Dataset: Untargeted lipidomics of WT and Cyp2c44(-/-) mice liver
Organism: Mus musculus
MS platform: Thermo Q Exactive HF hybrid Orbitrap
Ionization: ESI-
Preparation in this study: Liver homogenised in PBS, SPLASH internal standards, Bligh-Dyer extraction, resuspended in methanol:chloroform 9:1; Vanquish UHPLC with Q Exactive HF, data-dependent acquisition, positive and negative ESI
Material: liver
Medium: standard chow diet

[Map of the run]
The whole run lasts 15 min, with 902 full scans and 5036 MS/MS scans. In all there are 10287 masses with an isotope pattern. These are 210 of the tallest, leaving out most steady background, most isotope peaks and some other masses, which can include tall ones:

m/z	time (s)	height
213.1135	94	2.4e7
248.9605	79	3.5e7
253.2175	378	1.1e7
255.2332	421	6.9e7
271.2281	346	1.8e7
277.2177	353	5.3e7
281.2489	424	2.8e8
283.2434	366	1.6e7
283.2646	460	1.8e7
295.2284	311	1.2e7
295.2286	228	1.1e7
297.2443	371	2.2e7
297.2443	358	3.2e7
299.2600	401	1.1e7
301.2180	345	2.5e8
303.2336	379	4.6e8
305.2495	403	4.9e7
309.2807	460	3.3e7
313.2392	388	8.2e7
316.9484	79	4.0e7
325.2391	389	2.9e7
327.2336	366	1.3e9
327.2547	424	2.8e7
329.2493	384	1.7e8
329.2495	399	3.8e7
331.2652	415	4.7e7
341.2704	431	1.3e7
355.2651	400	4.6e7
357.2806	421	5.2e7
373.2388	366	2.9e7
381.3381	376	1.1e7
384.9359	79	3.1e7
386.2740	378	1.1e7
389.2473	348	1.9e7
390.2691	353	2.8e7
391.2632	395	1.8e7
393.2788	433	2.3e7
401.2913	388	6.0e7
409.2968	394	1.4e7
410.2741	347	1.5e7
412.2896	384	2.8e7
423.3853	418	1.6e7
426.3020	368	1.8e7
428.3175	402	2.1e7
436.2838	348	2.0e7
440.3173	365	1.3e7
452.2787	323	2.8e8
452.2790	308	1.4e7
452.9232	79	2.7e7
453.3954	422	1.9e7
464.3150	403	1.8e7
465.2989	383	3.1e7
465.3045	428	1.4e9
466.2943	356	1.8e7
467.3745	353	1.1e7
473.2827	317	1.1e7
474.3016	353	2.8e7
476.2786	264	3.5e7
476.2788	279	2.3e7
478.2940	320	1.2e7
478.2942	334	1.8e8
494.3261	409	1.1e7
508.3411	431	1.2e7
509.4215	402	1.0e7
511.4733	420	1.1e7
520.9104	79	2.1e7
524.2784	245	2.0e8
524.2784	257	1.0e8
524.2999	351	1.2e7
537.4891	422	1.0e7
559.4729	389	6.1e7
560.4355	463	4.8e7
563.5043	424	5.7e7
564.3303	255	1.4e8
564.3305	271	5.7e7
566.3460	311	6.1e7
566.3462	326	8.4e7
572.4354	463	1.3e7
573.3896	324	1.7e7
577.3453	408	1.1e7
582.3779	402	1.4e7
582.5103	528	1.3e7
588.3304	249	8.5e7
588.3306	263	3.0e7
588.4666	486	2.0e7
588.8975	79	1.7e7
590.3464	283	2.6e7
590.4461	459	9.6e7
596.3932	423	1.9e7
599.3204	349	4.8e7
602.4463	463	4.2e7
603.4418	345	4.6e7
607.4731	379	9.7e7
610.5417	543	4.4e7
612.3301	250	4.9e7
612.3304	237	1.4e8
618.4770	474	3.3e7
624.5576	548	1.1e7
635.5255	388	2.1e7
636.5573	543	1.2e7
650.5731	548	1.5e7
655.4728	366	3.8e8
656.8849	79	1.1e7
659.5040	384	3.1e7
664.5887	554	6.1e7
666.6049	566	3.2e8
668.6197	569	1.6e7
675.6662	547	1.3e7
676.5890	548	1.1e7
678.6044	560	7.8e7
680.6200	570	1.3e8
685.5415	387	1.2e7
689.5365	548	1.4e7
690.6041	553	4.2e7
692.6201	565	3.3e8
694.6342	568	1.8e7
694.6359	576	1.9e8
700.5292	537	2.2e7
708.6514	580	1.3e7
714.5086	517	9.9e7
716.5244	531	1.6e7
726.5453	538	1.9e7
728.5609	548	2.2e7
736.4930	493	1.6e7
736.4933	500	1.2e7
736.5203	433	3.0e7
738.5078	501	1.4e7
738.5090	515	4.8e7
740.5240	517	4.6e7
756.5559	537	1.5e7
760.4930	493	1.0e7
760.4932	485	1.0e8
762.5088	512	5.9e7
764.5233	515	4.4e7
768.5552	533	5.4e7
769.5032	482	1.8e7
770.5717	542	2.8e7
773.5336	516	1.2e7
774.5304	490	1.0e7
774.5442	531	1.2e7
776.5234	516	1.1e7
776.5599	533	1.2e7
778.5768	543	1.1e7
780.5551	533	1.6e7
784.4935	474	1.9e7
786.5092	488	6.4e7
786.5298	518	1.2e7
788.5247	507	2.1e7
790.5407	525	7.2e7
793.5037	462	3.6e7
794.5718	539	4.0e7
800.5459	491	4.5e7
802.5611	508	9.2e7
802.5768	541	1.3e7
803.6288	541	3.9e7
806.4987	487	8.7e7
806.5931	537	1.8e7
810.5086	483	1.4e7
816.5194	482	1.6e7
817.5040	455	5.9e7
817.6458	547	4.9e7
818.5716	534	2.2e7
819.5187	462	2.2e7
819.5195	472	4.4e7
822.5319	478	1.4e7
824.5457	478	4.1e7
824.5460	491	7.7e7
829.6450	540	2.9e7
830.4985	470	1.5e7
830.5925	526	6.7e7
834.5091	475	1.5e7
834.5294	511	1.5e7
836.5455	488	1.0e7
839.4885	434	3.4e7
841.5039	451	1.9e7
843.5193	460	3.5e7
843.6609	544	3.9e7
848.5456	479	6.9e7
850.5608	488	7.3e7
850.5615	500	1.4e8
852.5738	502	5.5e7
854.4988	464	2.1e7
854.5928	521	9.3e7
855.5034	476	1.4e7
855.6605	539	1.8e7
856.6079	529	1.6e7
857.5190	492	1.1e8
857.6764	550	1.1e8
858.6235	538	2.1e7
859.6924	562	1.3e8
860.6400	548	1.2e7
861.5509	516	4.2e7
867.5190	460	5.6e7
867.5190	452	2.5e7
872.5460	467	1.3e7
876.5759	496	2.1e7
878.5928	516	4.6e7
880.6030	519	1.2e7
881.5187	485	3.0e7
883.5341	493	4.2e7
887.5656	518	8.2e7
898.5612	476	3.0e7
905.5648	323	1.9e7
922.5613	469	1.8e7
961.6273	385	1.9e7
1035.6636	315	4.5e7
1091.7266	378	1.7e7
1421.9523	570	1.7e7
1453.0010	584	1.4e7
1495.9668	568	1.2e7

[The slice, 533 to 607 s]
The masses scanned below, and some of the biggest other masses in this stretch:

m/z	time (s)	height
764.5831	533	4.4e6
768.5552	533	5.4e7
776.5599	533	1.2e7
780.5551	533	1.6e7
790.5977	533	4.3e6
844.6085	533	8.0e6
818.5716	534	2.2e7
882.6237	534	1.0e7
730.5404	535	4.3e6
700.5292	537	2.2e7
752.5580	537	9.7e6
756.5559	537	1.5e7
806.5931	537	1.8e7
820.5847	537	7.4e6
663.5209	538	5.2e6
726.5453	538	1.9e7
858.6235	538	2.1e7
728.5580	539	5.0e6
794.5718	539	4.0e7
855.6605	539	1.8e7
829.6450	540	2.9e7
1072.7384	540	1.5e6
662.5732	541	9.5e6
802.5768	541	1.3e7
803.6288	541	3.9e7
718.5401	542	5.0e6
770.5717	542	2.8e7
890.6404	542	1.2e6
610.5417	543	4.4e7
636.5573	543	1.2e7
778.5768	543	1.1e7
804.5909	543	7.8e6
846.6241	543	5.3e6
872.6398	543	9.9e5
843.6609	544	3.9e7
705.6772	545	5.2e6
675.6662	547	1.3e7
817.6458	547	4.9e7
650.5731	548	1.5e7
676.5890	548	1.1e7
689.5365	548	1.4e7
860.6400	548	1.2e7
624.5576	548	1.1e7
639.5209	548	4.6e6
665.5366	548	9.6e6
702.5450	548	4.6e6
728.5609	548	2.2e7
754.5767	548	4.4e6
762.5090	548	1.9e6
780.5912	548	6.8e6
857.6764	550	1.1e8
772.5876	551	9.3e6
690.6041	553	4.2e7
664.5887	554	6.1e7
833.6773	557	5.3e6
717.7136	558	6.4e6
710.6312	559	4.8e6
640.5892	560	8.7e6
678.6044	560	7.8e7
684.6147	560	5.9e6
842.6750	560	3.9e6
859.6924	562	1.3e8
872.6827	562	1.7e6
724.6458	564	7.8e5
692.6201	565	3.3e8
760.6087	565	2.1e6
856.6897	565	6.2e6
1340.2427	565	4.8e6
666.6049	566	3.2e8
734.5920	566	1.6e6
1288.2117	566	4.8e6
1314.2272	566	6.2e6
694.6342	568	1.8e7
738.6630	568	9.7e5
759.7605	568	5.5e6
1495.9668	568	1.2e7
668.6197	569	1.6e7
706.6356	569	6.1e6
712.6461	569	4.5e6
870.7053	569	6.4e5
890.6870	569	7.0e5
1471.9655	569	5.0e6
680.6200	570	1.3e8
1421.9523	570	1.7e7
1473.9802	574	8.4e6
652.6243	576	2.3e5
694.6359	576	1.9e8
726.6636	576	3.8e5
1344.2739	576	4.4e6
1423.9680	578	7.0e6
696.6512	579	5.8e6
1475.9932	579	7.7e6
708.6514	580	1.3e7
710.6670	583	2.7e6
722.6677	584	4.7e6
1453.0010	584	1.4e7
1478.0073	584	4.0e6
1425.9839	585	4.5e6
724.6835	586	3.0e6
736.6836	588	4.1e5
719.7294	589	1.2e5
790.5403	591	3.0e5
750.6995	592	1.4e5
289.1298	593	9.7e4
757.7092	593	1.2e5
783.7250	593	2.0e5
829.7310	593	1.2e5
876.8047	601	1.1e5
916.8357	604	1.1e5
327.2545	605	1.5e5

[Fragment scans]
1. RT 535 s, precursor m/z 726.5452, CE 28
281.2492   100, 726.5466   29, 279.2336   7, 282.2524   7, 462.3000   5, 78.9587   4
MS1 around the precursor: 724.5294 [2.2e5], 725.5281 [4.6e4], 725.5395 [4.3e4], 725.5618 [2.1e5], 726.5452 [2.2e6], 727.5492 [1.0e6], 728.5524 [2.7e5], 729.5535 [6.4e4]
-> Lipid PE O-36:3 (C41H78NO7P, [M-H]-); chains and positions are not fixed.
Fragment ions:
279.2336 C18H31O2-
281.2492 C18H33O2-
462.3000 C23H45NO6P-
726.5466 precursor

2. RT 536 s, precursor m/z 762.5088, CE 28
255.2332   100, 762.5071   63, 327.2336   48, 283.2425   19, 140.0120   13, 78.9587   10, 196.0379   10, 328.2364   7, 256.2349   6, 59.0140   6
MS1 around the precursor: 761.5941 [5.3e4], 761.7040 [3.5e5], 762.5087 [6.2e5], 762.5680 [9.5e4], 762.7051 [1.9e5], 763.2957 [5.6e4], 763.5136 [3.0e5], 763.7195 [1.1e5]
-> PE 16:0_22:6, C43H74NO8P, [M-H]-; phosphatidylethanolamine by its class-specific fragments.
Fragment ions:
59.0140 C2H3O2-
78.9587 O3P-
140.0120 C2H7NO4P-
196.0379 C5H11NO5P-
255.2332 C16H31O2-
283.2425 C21H31-
327.2336 C22H31O2-
762.5071 precursor

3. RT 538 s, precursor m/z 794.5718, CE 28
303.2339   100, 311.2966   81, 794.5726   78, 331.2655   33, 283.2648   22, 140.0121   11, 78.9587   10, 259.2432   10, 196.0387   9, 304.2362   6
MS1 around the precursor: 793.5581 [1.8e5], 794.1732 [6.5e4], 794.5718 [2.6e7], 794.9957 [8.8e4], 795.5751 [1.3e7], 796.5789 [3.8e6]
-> Level 3: PE 20:0_20:4 | C45H82NO8P | [M-H]-.
Fragment ions:
78.9587 O3P-
140.0121 C2H7NO4P-
196.0387 C5H11NO5P-
259.2432 C19H31-
283.2648 C18H35O2-
303.2339 C20H31O2-
311.2966 C20H39O2-
331.2655 C22H35O2-
794.5726 precursor

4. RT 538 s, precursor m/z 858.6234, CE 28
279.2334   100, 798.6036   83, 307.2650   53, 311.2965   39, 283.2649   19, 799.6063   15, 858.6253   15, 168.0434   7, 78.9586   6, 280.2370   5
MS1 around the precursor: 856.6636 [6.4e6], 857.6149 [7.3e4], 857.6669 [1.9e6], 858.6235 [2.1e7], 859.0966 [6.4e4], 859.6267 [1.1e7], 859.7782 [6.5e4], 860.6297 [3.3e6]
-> phosphatidylcholine; PC 38:2; C46H88NO8P; [M+HCOO]-. Only the total of carbons and double bonds is known.
Fragment ions:
78.9586 O3P-
168.0434 C4H11NO4P-
279.2334 C18H31O2-
283.2649 C18H35O2-
307.2650 C20H35O2-
311.2965 C20H39O2-
798.6036 C45H85NO8P- (C2H4O2 lost)
858.6253 precursor

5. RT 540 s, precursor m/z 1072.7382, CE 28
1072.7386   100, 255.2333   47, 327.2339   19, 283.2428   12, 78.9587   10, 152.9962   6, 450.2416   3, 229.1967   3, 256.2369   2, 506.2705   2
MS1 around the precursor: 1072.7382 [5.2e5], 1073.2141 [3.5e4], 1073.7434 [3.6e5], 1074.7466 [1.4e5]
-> Ion C65H103NO9P-, likely [M-H]- of C65H104NO9P; structure open. Class: Glycerophospholipids.
Fragment ions:
78.9587 O3P-
152.9962 C3H6O5P-
229.1967 C17H25-
255.2333 C16H31O2-
283.2428 C21H31-
327.2339 C22H31O2-
450.2416 C24H37NO5P-
1072.7386 precursor

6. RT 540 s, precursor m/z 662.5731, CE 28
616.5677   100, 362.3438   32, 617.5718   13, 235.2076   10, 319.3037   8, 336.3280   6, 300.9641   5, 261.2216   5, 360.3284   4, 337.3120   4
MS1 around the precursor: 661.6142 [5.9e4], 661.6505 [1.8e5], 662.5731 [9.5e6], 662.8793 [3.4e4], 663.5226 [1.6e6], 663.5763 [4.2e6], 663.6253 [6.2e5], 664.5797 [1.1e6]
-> The ion is C41H76NO5-.
Fragment ions:
235.2076 C16H27O-
336.3280 C22H42NO-
360.3284 C24H42NO-
362.3438 C24H44NO-
616.5677 C40H74NO3- (CH2O2 lost)

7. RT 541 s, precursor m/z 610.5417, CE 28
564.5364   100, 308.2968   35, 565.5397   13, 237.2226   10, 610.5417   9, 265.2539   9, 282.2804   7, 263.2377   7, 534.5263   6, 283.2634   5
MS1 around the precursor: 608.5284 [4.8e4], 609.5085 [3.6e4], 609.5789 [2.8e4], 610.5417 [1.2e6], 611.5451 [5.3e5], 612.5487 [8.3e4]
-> The ion is C37H72NO5-.
Fragment ions:
237.2226 C16H29O-
263.2377 C18H31O-
265.2539 C18H33O-
282.2804 C18H36NO-
308.2968 C20H38NO-
534.5263 C35H68NO2- (C2H4O3 lost)
564.5364 C36H70NO3- (CH2O2 lost)
610.5417 precursor

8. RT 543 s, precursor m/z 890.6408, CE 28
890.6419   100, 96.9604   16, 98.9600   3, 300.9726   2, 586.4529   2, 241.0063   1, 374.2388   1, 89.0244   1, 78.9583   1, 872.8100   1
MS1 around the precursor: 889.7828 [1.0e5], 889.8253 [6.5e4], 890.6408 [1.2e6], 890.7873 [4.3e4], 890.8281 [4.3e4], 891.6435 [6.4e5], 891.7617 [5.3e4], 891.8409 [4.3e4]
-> Probably SHexCer 42:1;O2, C48H93NO11S, as [M-H]-.
Fragment ions:
89.0244 C3H5O3-
96.9604 HO4S-
374.2388 C19H36NO4S-
586.4529 C33H64NO5S-
890.6419 precursor

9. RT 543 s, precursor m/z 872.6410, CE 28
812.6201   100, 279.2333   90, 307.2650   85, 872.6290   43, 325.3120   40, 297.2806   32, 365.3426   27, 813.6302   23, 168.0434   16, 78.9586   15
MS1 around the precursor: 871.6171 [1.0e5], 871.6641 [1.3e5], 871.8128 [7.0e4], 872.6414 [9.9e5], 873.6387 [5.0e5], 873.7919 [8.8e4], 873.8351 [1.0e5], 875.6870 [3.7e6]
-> phosphatidylcholine; PC 39:2; C47H90NO8P; [M+HCOO]-.
Fragment ions:
78.9586 O3P-
168.0434 C4H11NO4P-
279.2333 C18H31O2-
297.2806 C19H37O2-
307.2650 C20H35O2-
325.3120 C21H41O2-
365.3426 C24H45O2-
812.6201 C46H87NO8P- (C2H4O2 lost)

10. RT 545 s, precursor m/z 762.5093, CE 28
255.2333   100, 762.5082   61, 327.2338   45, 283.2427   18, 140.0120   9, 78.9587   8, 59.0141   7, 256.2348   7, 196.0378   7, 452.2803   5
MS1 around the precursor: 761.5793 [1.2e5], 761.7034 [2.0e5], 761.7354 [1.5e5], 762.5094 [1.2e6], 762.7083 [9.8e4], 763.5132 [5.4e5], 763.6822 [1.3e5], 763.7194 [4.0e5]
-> Fragments are those of a phosphatidylethanolamine. Mass fits PE 16:0_22:6, C43H74NO8P, as [M-H]-.
Fragment ions:
59.0141 C2H3O2-
78.9587 O3P-
140.0120 C2H7NO4P-
196.0378 C5H11NO5P-
255.2333 C16H31O2-
283.2427 C21H31-
327.2338 C22H31O2-
762.5082 precursor

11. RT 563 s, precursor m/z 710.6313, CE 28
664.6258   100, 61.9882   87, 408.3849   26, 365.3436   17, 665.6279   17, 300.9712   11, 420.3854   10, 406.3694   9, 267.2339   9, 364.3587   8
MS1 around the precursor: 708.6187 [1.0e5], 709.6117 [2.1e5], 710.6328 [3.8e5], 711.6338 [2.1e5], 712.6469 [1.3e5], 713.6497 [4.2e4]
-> The ion is C43H84NO6-.
Fragment ions:
267.2339 C17H31O2-
364.3587 C24H46NO-
365.3436 C24H45O2-
406.3694 C26H48NO2-
408.3849 C26H50NO2-
420.3854 C27H50NO2-
664.6258 C42H82NO4- (CH2O2 lost)

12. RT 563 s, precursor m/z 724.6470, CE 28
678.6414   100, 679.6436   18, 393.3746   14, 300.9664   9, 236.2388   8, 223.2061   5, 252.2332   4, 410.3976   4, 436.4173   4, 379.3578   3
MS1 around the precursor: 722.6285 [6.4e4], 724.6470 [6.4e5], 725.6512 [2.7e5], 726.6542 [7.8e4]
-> The ion is C44H86NO6-.
Fragment ions:
223.2061 C15H27O-
236.2388 C16H30N-
252.2332 C16H30NO-
393.3746 C26H49O2-
678.6414 C43H84NO4- (CH2O2 lost)

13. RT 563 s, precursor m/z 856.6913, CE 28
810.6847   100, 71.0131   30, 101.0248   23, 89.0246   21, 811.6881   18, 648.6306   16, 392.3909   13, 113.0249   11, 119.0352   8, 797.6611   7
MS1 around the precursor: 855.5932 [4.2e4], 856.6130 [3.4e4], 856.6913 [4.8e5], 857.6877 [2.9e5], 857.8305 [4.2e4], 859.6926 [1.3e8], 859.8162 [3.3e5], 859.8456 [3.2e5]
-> The ion is C49H94NO10-.
Fragment ions:
71.0131 C3H3O2-
89.0246 C3H5O3-
101.0248 C4H5O3-
113.0249 C5H5O3-
119.0352 C4H7O4-
392.3909 C26H50NO-
648.6306 C42H82NO3-
810.6847 C48H92NO8- (CH2O2 lost)

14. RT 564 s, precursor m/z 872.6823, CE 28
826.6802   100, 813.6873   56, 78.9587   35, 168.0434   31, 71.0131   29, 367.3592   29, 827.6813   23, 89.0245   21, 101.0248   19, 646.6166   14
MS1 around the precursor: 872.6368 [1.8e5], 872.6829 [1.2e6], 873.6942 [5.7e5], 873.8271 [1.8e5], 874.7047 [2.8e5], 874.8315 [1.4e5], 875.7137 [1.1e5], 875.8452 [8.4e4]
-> Ion C49H94NO11-, likely [M+HCOO]- of C48H93NO9; structure open.
Fragment ions:
71.0131 C3H3O2-
89.0245 C3H5O3-
101.0248 C4H5O3-
168.0434 C8H8O4-•
367.3592 C24H47O2-
646.6166 C42H80NO3-
813.6873 C48H93O9- (CHNO2 lost)
826.6802 C48H92NO9- (CH2O2 lost)

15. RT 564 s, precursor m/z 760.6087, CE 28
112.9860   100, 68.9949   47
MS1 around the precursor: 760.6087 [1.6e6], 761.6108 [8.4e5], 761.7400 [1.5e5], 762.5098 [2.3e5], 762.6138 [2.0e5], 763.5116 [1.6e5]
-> The ion is C44H83NNaO7-. Another ion of the same compound would help confirm this.
Fragment ions:
112.9860 C2H2NaO4-

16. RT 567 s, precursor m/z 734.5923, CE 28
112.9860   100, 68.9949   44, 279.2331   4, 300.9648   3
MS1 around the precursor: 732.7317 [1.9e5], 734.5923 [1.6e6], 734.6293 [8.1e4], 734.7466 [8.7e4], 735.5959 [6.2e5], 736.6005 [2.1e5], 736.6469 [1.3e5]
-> The ion is C42H81NNaO7-. Another ion of the same compound would help confirm this.
Fragment ions:
112.9860 C2H2NaO4-
279.2331 C18H31O2-

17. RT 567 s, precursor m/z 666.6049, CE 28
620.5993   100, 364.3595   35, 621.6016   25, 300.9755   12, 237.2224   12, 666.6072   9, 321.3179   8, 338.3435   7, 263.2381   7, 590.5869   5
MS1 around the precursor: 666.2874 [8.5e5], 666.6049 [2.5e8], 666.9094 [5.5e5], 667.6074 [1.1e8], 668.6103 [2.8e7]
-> The ion is C41H80NO5-. Class: Sphingolipids.
Fragment ions:
237.2224 C16H29O-
263.2381 C18H31O-
321.3179 C22H41O-
338.3435 C22H44NO-
364.3595 C24H46NO-
590.5869 C39H76NO2- (C2H4O3 lost)
620.5993 C40H78NO3- (CH2O2 lost)
666.6072 precursor

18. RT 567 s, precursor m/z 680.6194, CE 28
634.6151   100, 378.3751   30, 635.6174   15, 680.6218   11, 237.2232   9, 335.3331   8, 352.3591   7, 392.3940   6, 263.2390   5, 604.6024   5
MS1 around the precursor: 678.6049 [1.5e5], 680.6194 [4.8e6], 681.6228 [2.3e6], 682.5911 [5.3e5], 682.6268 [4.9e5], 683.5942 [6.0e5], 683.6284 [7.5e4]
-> The ion is C42H82NO5-. Class: Sphingolipids.
Fragment ions:
237.2232 C16H29O-
263.2390 C18H31O-
335.3331 C23H43O-
352.3591 C23H46NO-
378.3751 C25H48NO-
604.6024 C40H78NO2- (C2H4O3 lost)
634.6151 C41H80NO3- (CH2O2 lost)
680.6218 precursor

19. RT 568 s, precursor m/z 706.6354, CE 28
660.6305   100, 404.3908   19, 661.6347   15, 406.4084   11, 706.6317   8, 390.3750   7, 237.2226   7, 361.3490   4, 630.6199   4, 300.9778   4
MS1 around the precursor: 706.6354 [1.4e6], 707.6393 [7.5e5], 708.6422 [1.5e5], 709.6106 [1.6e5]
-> The ion is C44H84NO5-.
Fragment ions:
237.2226 C16H29O-
361.3490 C25H45O-
390.3750 C26H48NO-
404.3908 C27H50NO-
630.6199 C42H80NO2- (C2H4O3 lost)
660.6305 C43H82NO3- (CH2O2 lost)
706.6317 precursor

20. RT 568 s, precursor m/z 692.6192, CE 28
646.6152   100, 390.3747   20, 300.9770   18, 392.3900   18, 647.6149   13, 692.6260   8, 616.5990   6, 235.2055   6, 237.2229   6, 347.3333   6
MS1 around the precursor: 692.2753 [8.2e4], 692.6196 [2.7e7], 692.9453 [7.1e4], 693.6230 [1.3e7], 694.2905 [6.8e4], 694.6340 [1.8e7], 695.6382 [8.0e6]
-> The ion is C43H82NO5-.
Fragment ions:
237.2229 C16H29O-
347.3333 C24H43O-
390.3747 C26H48NO-
392.3900 C26H50NO-
646.6152 C42H80NO3- (CH2O2 lost)
692.6260 precursor

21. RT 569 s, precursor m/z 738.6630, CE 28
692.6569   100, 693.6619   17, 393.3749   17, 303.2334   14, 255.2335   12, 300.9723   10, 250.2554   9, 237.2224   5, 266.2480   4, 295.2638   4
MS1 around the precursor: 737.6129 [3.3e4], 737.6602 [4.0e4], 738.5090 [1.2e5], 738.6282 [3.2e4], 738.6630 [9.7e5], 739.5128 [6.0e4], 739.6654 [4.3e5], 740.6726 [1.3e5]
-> The ion is C45H88NO6-.
Fragment ions:
237.2224 C16H29O-
250.2554 C17H32N-
255.2335 C16H31O2-
295.2638 C19H35O2-
303.2334 C20H31O2-
393.3749 C26H49O2-
692.6569 C44H86NO4- (CH2O2 lost)

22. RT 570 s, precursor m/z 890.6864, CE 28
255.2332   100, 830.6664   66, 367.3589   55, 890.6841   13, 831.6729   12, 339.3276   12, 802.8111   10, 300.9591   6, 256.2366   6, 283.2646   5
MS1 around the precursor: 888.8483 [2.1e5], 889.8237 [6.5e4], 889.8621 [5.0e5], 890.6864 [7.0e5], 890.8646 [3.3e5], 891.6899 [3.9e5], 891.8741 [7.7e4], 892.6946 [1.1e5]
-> [M+HCOO]- of PC 16:0_24:0, C48H96NO8P (rule-based lipid annotation).
Fragment ions:
255.2332 C16H31O2-
283.2646 C18H35O2-
339.3276 C22H43O2-
367.3589 C24H47O2-
830.6664 C47H93NO8P- (C2H4O2 lost)
890.6841 precursor

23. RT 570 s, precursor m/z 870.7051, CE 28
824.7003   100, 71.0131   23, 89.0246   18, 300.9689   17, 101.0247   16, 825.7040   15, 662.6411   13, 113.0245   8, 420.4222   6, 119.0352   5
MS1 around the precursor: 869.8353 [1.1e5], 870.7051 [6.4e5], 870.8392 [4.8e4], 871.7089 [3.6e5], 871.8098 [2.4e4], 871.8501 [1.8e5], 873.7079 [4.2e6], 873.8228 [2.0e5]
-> The ion is C50H96NO10-.
Fragment ions:
71.0131 C3H3O2-
89.0246 C3H5O3-
101.0247 C4H5O3-
113.0245 C5H5O3-
119.0352 C4H7O4-
420.4222 C28H54NO-
824.7003 C49H94NO8- (CH2O2 lost)

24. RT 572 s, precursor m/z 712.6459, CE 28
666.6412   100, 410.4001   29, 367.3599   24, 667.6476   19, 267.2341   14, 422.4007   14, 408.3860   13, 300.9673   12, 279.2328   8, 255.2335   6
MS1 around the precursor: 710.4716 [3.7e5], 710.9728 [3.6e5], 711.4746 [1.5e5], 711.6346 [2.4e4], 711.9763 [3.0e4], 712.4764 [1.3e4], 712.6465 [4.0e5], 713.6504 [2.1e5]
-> The ion is C43H86NO6-.
Fragment ions:
255.2335 C16H31O2-
267.2341 C17H31O2-
279.2328 C18H31O2-
367.3599 C24H47O2-
408.3860 C26H50NO2-
410.4001 C26H52NO2-
422.4007 C27H52NO2-
666.6412 C42H84NO4- (CH2O2 lost)

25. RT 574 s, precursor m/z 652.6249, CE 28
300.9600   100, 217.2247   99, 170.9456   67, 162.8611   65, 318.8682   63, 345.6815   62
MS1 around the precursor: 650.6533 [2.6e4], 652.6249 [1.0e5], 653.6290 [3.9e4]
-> Likely inorganic or metal-containing ion.

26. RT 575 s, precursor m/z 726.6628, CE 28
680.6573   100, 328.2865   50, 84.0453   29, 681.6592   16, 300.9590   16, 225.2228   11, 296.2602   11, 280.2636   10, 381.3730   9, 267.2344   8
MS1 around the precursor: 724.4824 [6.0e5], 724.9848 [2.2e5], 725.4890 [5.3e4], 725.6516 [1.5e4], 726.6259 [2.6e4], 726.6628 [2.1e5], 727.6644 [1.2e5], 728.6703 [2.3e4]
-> The ion is C44H88NO6-.
Fragment ions:
84.0453 C4H6NO-
225.2228 C15H29O-
267.2344 C17H31O2-
296.2602 C18H34NO2-
328.2865 C19H38NO3-
381.3730 C25H49O2-
680.6573 C43H86NO4- (CH2O2 lost)

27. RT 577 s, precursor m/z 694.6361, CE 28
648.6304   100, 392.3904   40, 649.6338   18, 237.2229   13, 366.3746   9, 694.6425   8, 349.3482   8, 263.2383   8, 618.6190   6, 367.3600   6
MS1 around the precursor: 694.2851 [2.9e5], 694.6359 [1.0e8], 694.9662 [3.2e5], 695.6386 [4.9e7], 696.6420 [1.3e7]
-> The ion is C43H84NO5-. Class: Sphingolipids.
Fragment ions:
237.2229 C16H29O-
263.2383 C18H31O-
349.3482 C24H45O-
366.3746 C24H48NO-
367.3600 C24H47O2-
392.3904 C26H50NO-
618.6190 C41H80NO2- (C2H4O3 lost)
648.6304 C42H82NO3- (CH2O2 lost)
694.6425 precursor

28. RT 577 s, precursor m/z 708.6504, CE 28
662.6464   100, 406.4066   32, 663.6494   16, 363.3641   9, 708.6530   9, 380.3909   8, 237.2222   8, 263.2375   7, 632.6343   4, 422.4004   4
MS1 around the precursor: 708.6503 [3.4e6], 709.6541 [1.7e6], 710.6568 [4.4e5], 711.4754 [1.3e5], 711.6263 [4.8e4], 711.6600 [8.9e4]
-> The ion is C44H86NO5-. Class: Sphingolipids.
Fragment ions:
237.2222 C16H29O-
263.2375 C18H31O-
363.3641 C25H47O-
380.3909 C25H50NO-
406.4066 C27H52NO-
422.4004 C27H52NO2-
632.6343 C42H82NO2- (C2H4O3 lost)
662.6464 C43H84NO3- (CH2O2 lost)
708.6530 precursor

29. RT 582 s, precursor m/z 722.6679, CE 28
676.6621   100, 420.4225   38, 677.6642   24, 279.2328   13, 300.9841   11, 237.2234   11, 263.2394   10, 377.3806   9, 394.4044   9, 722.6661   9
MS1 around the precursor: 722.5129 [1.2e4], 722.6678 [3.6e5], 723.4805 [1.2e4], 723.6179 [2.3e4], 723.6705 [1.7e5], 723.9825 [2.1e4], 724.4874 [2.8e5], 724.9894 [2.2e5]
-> The ion is C45H88NO5-. Class: Sphingolipids.
Fragment ions:
237.2234 C16H29O-
263.2394 C18H31O-
279.2328 C18H31O2-
377.3806 C26H49O-
394.4044 C26H52NO-
420.4225 C28H54NO-
676.6621 C44H86NO3- (CH2O2 lost)
722.6661 precursor

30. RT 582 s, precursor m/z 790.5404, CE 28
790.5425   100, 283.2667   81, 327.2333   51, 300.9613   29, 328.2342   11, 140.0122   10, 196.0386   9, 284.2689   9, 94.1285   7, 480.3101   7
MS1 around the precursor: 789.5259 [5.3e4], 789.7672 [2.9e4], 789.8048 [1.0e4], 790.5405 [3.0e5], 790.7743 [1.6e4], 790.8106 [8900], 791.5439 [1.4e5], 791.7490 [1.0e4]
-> Level 3: PE 18:0_22:6 | C45H78NO8P | [M-H]-.
Fragment ions:
140.0122 C2H7NO4P-
196.0386 C5H11NO5P-
327.2333 C22H31O2-
480.3101 C23H47NO7P-
790.5425 precursor

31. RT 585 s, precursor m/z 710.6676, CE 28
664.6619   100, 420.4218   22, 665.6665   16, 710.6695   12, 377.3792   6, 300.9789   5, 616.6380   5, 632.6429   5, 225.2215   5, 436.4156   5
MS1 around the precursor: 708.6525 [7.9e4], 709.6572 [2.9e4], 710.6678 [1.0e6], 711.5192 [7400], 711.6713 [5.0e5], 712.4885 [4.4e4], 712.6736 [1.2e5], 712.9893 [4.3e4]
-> The ion is C44H88NO5-. Class: Sphingolipids.
Fragment ions:
377.3792 C26H49O-
420.4218 C28H54NO-
436.4156 C28H54NO2-
664.6619 C43H86NO3- (CH2O2 lost)
710.6695 precursor

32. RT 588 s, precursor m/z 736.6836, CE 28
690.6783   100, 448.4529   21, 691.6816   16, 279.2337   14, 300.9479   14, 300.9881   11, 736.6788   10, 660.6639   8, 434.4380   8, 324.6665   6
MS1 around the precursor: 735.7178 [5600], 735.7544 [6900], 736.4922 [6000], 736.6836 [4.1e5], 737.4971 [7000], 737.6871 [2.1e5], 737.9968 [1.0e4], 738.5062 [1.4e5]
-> The ion is C46H90NO5-.
Fragment ions:
279.2337 C18H31O2-
434.4380 C29H56NO-
448.4529 C30H58NO-
690.6783 C45H88NO3- (CH2O2 lost)
736.6788 precursor

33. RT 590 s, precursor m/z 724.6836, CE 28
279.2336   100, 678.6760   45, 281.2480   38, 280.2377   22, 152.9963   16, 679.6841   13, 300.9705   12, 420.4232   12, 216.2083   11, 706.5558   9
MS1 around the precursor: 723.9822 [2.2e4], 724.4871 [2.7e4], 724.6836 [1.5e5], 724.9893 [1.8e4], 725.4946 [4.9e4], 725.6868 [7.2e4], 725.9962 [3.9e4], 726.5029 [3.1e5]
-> The ion is C45H90NO5-.
Fragment ions:
279.2336 C18H31O2-
281.2480 C18H33O2-
420.4232 C28H54NO-
678.6760 C44H88NO3- (CH2O2 lost)

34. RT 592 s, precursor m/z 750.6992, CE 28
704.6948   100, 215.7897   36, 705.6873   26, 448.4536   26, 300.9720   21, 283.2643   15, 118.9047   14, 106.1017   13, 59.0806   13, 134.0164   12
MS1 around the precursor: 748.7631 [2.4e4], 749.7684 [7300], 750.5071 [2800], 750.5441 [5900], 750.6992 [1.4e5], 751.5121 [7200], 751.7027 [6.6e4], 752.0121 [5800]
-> The ion is C47H92NO5-. Class: Sphingolipids.
Fragment ions:
283.2643 C18H35O2-
448.4536 C30H58NO-
704.6948 C46H90NO3- (CH2O2 lost)

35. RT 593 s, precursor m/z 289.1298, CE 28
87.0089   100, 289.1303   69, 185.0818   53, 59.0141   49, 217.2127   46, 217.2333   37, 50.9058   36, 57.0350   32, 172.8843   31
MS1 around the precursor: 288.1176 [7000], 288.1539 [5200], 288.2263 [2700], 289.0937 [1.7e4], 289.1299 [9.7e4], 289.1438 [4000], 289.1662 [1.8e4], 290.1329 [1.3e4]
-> Best ion formula, uncertain: C13H21O7-.
Fragment ions:
57.0350 C3H5O-
59.0141 C2H3O2-
87.0089 C3H3O3-
185.0818 C9H13O4-
289.1303 precursor

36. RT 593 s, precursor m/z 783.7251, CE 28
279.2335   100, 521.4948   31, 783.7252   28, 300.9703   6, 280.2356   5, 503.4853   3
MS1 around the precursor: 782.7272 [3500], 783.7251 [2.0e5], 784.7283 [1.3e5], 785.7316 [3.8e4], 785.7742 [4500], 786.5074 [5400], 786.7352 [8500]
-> Best ion formula, uncertain: C52H95O4-.
Ranked candidates for C52H96O4 [M-H]-:
CCCCCC=CCC=CCCCCCCCC(=O)OC(=O)C(CCCCCCCCCCCCCCCC=O)CCCCCCCCCCCCCC(C)C, p=0.34
not listed, p=0.66
Fragment ions:
279.2335 C18H31O2-
521.4948 C34H65O3-
783.7252 precursor

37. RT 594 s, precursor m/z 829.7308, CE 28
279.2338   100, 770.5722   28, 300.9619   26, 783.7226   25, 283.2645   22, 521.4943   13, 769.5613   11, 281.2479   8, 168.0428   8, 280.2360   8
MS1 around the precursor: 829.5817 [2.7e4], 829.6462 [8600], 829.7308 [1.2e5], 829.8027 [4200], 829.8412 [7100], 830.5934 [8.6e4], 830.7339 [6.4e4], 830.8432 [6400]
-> Best ion formula, uncertain: C53H97O6-. Class: Glycerolipids.
Fragment ions:
279.2338 C18H31O2-
281.2479 C18H33O2-
283.2645 C18H35O2-
521.4943 C34H65O3-
783.7226 C52H95O4- (CH2O2 lost)

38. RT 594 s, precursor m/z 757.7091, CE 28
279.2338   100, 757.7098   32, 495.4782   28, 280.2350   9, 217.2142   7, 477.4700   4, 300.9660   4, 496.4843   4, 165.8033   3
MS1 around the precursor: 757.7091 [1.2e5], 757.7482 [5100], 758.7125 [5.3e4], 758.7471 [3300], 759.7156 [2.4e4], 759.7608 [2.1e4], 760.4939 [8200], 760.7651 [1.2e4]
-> Ion C50H93O4-, likely [M-H]- of C50H94O4; structure open. Class: Fatty Acyls.
Ranked candidates for C50H94O4 [M-H]-:
32-[(9Z,12Z)-octadeca-9,12-dienoyl]oxydotriacontanoic acid, CCCCCC=CCC=CCCCCCCCC(=O)OCCCCCCCCCCCCCCCCCCCCCCCCCCCCCCCC(=O)O, p=0.14
not listed, p=0.86
Fragment ions:
279.2338 C18H31O2-
477.4700 C32H61O2-
495.4782 C32H63O3-
757.7098 precursor

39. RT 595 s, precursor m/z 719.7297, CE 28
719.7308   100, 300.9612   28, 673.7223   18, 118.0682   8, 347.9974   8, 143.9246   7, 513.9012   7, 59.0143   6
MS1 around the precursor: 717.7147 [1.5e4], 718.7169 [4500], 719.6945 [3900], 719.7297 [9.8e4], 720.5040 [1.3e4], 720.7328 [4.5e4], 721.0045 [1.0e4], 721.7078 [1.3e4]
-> Mass differences fit CH2O2 to 673.7223. Low-mass fragments fit 59.0143 C2H3O2-.

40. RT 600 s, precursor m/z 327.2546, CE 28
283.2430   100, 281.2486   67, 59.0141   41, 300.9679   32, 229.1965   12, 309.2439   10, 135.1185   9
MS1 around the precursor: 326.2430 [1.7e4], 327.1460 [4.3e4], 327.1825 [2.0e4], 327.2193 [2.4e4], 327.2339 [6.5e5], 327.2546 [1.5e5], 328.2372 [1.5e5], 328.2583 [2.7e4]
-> The ion is C19H35O4-. The spectrum may be mixed.

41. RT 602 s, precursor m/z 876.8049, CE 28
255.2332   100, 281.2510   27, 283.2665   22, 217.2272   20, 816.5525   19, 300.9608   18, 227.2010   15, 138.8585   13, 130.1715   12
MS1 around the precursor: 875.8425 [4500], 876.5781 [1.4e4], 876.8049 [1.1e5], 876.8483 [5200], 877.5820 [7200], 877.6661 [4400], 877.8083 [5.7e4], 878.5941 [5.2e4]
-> Best ion formula, uncertain: C55H106NO6-.

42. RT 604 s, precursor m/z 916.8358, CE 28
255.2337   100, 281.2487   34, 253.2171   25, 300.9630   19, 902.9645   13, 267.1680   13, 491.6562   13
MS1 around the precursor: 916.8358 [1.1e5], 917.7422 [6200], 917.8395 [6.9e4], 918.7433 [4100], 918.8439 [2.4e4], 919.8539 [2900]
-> Best ion formula, uncertain: C58H110NO6-.
Fragment ions:
253.2171 C16H29O2-
255.2337 C16H31O2-
281.2487 C18H33O2-

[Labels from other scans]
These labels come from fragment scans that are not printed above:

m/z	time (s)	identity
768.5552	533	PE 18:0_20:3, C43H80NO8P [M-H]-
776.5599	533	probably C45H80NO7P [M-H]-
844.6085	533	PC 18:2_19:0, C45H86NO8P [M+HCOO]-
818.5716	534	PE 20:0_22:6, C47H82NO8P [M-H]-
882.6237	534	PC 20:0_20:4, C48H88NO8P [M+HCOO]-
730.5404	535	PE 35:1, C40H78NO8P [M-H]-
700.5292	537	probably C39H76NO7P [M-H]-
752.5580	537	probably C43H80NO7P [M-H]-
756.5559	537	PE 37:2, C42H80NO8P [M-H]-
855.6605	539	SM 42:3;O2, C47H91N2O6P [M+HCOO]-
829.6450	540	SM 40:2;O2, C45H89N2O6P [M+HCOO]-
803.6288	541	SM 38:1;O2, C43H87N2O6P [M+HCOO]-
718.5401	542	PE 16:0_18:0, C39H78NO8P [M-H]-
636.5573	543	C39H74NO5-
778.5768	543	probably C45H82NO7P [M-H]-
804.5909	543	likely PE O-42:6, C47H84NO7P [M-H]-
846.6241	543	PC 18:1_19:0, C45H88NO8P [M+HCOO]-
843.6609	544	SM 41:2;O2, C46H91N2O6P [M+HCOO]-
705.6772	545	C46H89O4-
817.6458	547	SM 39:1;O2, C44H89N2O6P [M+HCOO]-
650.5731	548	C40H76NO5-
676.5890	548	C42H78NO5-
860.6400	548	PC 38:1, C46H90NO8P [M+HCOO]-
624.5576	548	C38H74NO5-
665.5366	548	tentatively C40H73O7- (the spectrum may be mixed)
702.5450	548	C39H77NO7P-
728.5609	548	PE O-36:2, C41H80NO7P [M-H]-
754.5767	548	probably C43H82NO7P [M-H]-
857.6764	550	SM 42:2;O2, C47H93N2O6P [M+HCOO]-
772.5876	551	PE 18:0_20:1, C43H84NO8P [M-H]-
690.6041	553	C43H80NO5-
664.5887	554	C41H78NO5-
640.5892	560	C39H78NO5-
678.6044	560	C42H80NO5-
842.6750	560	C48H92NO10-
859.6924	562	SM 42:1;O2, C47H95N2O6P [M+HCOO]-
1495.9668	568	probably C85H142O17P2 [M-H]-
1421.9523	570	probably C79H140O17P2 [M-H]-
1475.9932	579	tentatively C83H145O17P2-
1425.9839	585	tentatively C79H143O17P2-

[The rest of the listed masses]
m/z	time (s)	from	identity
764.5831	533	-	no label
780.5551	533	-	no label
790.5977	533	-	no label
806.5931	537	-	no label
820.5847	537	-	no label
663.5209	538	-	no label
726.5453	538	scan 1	PE O-36:3, C41H78NO7P [M-H]-
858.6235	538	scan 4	PC 38:2, C46H88NO8P [M+HCOO]-
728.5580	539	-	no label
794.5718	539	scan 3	PE 20:0_20:4, C45H82NO8P [M-H]-
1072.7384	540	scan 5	probably C65H104NO9P [M-H]-
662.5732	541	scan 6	C41H76NO5-
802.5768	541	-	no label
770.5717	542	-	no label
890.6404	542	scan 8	likely SHexCer 42:1;O2, C48H93NO11S [M-H]-
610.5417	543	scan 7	C37H72NO5-
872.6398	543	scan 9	PC 39:2, C47H90NO8P [M+HCOO]-
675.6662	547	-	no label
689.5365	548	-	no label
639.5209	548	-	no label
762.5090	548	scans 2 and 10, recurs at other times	PE 16:0_22:6, C43H74NO8P [M-H]- (perhaps background, or a peak's tail)
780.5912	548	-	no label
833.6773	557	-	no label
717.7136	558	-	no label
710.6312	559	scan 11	C43H84NO6-
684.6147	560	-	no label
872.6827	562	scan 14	probably C48H93NO9 [M+HCOO]-
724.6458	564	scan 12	C44H86NO6-
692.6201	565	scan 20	C43H82NO5-
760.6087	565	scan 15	probably C44H83NNaO7-
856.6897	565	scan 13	C49H94NO10-
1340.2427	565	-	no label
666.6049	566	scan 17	C41H80NO5-
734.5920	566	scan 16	probably C42H81NNaO7-
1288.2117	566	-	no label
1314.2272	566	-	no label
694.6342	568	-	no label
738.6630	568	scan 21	C45H88NO6-
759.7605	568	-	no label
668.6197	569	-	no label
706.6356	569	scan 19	C44H84NO5-
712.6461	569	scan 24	C43H86NO6-
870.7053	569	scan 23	C50H96NO10-
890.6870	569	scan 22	PC 16:0_24:0, C48H96NO8P [M+HCOO]-
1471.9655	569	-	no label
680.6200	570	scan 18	C42H82NO5-
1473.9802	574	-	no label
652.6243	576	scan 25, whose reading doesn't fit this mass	no label
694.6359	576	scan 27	C43H84NO5-
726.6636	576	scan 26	C44H88NO6-
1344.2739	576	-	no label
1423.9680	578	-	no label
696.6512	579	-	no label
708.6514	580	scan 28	C44H86NO5-
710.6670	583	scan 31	C44H88NO5-
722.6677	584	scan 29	C45H88NO5-
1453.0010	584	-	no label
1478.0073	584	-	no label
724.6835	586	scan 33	C45H90NO5-
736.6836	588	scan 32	C46H90NO5-
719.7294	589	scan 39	no label
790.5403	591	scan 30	PE 18:0_22:6, C45H78NO8P [M-H]-
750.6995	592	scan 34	C47H92NO5-
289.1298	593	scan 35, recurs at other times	tentatively C13H21O7- (perhaps background, or a peak's tail)
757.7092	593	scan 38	probably C50H94O4 [M-H]-
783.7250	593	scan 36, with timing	C52H95O4-, probably an in-source fragment of the molecule that gives 829.7310 (tentatively C53H97O6-)
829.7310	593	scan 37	tentatively C53H97O6-
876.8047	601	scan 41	tentatively C55H106NO6-
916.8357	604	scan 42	tentatively C58H110NO6-
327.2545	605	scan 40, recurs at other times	probably C19H35O4- (the spectrum may be mixed) (perhaps background, or a peak's tail)